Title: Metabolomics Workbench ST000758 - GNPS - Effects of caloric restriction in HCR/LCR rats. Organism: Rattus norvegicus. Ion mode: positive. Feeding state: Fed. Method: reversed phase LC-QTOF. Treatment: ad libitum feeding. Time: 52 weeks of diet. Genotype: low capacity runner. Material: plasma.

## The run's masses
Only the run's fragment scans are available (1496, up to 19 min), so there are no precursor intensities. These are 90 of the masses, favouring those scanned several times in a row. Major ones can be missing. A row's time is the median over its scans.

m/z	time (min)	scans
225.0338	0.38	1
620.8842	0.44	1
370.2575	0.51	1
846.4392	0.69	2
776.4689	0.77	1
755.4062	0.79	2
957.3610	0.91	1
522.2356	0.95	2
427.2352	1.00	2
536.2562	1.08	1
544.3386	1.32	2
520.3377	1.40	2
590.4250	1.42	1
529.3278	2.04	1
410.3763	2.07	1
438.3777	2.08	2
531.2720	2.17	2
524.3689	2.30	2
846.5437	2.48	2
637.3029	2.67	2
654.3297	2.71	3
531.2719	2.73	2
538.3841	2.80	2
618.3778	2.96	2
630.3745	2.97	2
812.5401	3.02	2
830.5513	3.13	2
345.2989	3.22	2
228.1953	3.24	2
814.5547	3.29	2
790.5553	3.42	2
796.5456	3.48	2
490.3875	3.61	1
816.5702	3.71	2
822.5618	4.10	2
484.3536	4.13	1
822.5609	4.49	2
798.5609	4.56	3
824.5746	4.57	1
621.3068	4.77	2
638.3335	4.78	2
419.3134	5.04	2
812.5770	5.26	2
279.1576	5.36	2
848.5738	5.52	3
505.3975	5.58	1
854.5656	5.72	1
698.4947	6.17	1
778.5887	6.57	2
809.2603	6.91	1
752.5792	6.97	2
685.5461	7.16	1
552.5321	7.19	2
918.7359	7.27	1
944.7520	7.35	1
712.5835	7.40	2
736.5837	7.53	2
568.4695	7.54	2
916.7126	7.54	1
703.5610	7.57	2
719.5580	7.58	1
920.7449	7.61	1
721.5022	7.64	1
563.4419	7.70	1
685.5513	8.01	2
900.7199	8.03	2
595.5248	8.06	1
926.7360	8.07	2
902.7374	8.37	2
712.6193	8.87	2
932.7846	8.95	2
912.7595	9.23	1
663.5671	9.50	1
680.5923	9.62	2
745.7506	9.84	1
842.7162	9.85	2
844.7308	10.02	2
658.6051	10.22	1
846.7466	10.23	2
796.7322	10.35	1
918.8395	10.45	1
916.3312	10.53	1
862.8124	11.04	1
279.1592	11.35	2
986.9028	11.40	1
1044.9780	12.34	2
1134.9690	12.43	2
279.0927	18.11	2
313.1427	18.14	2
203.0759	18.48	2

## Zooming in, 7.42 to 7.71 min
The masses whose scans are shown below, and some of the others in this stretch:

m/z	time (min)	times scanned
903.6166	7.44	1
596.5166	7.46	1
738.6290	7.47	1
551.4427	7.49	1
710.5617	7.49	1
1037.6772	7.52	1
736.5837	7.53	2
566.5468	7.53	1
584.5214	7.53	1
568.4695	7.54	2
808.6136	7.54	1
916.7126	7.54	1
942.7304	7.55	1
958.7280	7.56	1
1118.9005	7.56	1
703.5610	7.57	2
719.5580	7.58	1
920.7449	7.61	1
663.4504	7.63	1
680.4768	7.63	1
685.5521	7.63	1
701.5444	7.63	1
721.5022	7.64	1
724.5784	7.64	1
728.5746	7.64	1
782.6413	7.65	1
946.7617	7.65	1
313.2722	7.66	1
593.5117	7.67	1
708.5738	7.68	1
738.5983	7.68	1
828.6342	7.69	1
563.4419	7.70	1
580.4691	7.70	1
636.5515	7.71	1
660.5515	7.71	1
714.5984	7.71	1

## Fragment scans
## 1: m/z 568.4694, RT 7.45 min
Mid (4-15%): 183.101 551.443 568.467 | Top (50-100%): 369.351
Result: Ion formula probably C37H62NO3+. (p = 0.79). Class: Steroids and steroid derivatives.
Peaks:
  183.101 = C10H15O3+
  369.351 = C27H45+
  551.443 = C37H59O3+ (NH3 lost)
  568.467 = C37H62NO3+ (precursor)

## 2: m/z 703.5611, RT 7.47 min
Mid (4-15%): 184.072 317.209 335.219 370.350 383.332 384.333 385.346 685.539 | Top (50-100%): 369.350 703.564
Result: Ion formula C47H75O4+; adduct and structure open. (p = 0.93). Class: Steroids and steroid derivatives.
Peaks:
  317.209 = C20H29O3+
  369.350 = C27H45+
  383.332 = C27H43O+
  385.346 = C27H45O+
  703.564 = C47H75O4+ (precursor)

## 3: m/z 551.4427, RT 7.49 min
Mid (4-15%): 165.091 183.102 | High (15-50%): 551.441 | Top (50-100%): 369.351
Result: Probably CE 10:3;O, C37H58O3, as [M+H]+. (p = 0.73).
Peaks:
  165.091 = C10H13O2+
  183.102 = C10H15O3+
  369.351 = C27H45+
  551.441 = C37H59O3+ (precursor)

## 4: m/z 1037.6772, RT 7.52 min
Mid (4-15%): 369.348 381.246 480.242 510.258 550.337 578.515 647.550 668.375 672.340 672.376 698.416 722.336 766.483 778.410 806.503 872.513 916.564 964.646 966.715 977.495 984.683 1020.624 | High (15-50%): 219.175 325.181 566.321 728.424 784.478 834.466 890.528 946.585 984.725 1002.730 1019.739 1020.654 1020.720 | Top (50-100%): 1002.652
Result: Mass differences fit NH3 to 1020.654, H2O + NH3 to 1002.652.

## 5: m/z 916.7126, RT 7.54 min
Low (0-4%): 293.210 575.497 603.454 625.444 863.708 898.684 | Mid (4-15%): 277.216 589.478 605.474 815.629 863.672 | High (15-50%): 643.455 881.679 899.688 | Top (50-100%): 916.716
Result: Ion formula probably C55H98NO9+.
Peaks:
  277.216 = C18H29O2+
  293.210 = C18H29O3+
  589.478 = C37H65O5+
  605.474 = C37H65O6+
  643.455 = C39H63O7+
  863.672 = C55H91O7+ (2 H2O + NH3 lost)
  881.679 = C55H93O8+ (H2O + NH3 lost)
  916.716 = C55H98NO9+ (precursor)

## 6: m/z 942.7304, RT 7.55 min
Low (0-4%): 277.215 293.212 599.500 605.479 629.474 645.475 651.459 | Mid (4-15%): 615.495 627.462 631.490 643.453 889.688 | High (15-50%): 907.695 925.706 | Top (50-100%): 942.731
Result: Ion formula probably C55H101NNaO9+. Another ion of the same compound would help confirm this. (p = 0.76).
Peaks:
  293.212 = C18H29O3+
  627.462 = C37H64NaO6+
  643.453 = C37H64NaO7+
  925.706 = C55H98NaO9+ (NH3 lost)
  942.731 = C55H101NNaO9+ (precursor)

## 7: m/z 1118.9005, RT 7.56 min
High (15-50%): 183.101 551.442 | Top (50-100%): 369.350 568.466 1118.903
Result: Comes out with scan 3, and together they fit one molecule, C37H58O3, as [M+H]+ there and [2M+NH4]+ here. The ion is then C74H120NO6+.
Peaks:
  183.101 = C10H15O3+
  369.350 = C27H45+
  1118.903 = C74H120NO6+ (precursor)

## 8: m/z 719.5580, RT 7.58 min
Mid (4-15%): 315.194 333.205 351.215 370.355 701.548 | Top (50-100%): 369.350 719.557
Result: Tentatively the lipid CE 20:5;O3 (C47H74O5, [M+H]+). (p = 0.54).
Peaks:
  315.194 = C20H27O3+
  333.205 = C20H29O4+
  351.215 = C20H31O5+
  369.350 = C27H45+
  701.548 = C47H73O4+ (H2O lost)
  719.557 = C47H75O5+ (precursor)

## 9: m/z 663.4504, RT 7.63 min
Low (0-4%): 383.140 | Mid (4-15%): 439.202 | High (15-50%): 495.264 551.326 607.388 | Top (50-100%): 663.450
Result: [M+H]+, C42H63O4P, CC(C)(C)c1ccc(OP(=O)(Oc2ccc(C(C)(C)C)cc2C(C)(C)C)Oc2ccc(C(C)(C)C)cc2C(C)(C)C)c(C(C)(C)C)c1, Tris(2,4-di-tert-butylphenyl)phosphate [level 2]. (Organic acids and derivatives > Organic phosphoric acids and derivatives).
Peaks:
  383.140 = C22H24O4P+
  439.202 = C26H32O4P+
  495.264 = C30H40O4P+
  551.326 = C34H48O4P+
  607.388 = C38H56O4P+ (C4H8 lost)
  663.450 = C42H64O4P+ (precursor)

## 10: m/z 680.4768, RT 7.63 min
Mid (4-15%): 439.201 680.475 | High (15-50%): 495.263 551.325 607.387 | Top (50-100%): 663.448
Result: Comes out with scan 9, and the two masses fit one molecule, C42H63O4P, as [M+H]+ there and [M+NH4]+ here. That would make the ion C42H67NO4P+.

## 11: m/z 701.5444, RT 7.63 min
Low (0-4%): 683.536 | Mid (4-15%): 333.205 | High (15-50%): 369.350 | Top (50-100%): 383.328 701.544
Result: Comes out with scan 8, and the two masses fit one molecule, C47H74O5, as [M+H]+ there and [M+H-H2O]+ here. So this ion is probably C47H73O4+.
Peaks:
  333.205 = C20H29O4+
  369.350 = C27H45+
  383.328 = C27H43O+
  683.536 = C47H71O3+ (H2O lost)
  701.544 = C47H73O4+ (precursor)

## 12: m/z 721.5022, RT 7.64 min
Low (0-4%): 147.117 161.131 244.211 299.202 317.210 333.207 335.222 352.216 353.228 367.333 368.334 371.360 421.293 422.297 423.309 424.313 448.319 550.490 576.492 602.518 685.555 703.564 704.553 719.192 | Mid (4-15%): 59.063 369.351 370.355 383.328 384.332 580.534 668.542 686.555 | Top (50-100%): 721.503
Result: Ion formula probably C44H70N2O4P+. Another ion of the same compound would help confirm this.

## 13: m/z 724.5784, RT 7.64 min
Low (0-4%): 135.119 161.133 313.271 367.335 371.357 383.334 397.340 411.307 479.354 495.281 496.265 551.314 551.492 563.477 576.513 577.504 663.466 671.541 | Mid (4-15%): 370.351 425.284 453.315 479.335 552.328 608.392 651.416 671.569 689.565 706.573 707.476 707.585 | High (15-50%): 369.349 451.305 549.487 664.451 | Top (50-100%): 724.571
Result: Mass differences fit H2O to 706.573. Fragments with one fitting formula: 161.133 C12H17+.

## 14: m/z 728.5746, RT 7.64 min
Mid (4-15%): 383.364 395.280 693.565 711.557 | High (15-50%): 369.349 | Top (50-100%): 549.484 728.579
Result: Tentative formulas, best first: C45H78NO6+, score 0.29; C40H78N3O8+, score 0.12.

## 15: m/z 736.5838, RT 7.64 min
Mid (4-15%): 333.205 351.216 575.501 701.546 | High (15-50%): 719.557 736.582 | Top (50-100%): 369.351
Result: Comes out with scan 8, and together they fit one molecule, C47H74O5, as [M+H]+ there and [M+NH4]+ here. The ion is then C47H78NO5+.
Peaks:
  333.205 = C20H29O4+
  351.216 = C20H31O5+
  369.351 = C27H45+
  575.501 = C37H67O4+
  701.546 = C47H73O4+ (H2O + NH3 lost)
  719.557 = C47H75O5+ (NH3 lost)
  736.582 = C47H78NO5+ (precursor)

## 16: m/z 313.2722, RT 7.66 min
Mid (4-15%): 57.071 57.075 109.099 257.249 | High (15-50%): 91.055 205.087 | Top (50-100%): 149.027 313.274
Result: Fragments with one fitting formula: 91.055 C7H7+, 57.071 C4H9+.

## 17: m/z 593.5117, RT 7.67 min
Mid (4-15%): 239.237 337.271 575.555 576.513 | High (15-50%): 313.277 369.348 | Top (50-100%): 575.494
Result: Ion formula C37H69O5+; adduct and structure open. This scan alone may not settle the call.

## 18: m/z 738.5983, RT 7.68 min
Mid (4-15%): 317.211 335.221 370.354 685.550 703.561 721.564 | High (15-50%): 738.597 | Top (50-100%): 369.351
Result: [M+NH4]+ of C47H76O5; a weak lead is CCCCCC(O)C=CC1C(O)CC(=O)C1CC=CCCCC(=O)OC1CCC2(C)C(=CCC3C2CCC2(C)C(C(C)CCCC(C)C)CCC32)C1 or something close to it. (p = 0.51). Class: Steroids and steroid derivatives.
Ranked candidates for C47H76O5 [M+NH4]+:
  CCCCCC(O)C=CC1C(O)CC(=O)C1CC=CCCCC(=O)OC1CCC2(C)C(=CCC3C2CCC2(C)C(C(C)CCCC(C)C)CCC32)C1: 0.30
  none of these: 0.70
Peaks:
  317.211 = C20H29O3+
  335.221 = C20H31O4+
  369.351 = C27H45+
  685.550 = C47H73O3+ (2 H2O + NH3 lost)
  703.561 = C47H75O4+ (H2O + NH3 lost)
  738.597 = C47H80NO5+ (precursor)

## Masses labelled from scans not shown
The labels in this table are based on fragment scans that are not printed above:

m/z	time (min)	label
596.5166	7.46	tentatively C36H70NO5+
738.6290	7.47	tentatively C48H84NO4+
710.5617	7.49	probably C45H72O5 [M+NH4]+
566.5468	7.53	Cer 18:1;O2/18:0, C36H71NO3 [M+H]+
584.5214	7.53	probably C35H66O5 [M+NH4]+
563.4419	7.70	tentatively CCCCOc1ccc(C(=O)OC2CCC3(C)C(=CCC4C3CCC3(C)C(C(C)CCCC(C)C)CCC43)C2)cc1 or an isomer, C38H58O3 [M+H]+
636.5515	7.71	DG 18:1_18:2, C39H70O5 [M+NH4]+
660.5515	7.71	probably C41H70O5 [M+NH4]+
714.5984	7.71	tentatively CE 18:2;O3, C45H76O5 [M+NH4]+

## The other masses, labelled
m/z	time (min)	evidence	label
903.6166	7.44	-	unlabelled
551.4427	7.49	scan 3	likely CE 10:3;O, C37H58O3 [M+H]+
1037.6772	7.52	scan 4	unlabelled
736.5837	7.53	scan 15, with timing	probably [M+NH4]+ of the molecule that gives 719.5580 (tentatively CE 20:5;O3)
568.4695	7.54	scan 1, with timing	probably [M+NH4]+ of the molecule that gives 551.4427 (likely CE 10:3;O)
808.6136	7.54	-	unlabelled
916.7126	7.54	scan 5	tentatively C55H98NO9+
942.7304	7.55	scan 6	tentatively C55H101NNaO9+
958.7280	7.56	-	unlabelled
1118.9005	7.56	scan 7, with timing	probably [2M+NH4]+ of the molecule that gives 551.4427 (likely CE 10:3;O)
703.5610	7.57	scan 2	C47H75O4+
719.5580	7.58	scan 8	tentatively CE 20:5;O3, C47H74O5 [M+H]+
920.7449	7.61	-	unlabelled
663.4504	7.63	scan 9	putatively Tris(2,4-di-tert-butylphenyl)phosphate, C42H63O4P [M+H]+, usually a lab contaminant
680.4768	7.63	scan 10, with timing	probably [M+NH4]+ of the molecule that gives 663.4504 (putatively Tris(2,4-di-tert-butylphenyl)phosphate), usually a lab contaminant
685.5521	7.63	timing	probably [M+H-2H2O]+ of the molecule that gives 738.5983 (C47H76O5)
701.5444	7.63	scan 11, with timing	probably [M+H-H2O]+ of the molecule that gives 719.5580 (tentatively CE 20:5;O3)
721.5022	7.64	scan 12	tentatively C44H70N2O4P+
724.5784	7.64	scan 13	unlabelled
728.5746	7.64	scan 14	unlabelled
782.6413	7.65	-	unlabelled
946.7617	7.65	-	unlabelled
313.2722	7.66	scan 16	unlabelled
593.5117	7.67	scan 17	probably C37H69O5+
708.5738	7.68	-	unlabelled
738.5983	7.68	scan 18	tentatively CCCCCC(O)C=CC1C(O)CC(=O)C1CC=CCCCC(=O)OC1CCC2(C)C(=CCC3C2CCC2(C)C(C(C)CCCC(C)C)CCC32)C1 or an isomer, C47H76O5 [M+NH4]+
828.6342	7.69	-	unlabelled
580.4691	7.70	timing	probably [M+NH4]+ of the molecule that gives 563.4419 (C38H58O3)

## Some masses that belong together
- At 7.49 min, 3 masses probably come from one molecule, likely CE 10:3;O (C37H58O3): 551.4427 [M+H]+, 568.4695 [M+NH4]+ and 1118.9005 [2M+NH4]+.
- At 7.58 min, 3 masses probably come from one molecule, tentatively CE 20:5;O3 (C47H74O5): 719.5580 [M+H]+, 736.5837 [M+NH4]+ and 701.5444 [M+H-H2O]+.
- At 7.63 min, 2 masses probably come from one molecule, putatively Tris(2,4-di-tert-butylphenyl)phosphate (C42H63O4P), usually a lab contaminant: 663.4504 [M+H]+ and 680.4768 [M+NH4]+.
- At 7.68 min, 2 masses probably come from one molecule, tentatively CCCCCC(O)C=CC1C(O)CC(=O)C1CC=CCCCC(=O)OC1CCC2(C)C(=CCC3C2CCC2(C)C(C(C)CCCC(C)C)CCC32)C1 or an isomer (C47H76O5): 738.5983 [M+NH4]+ and 685.5521 [M+H-2H2O]+.
- At 7.70 min, 2 masses probably come from one molecule, tentatively CCCCOc1ccc(C(=O)OC2CCC3(C)C(=CCC4C3CCC3(C)C(C(C)CCCC(C)C)CCC43)C2)cc1 or an isomer (C38H58O3): 563.4419 [M+H]+ and 580.4691 [M+NH4]+.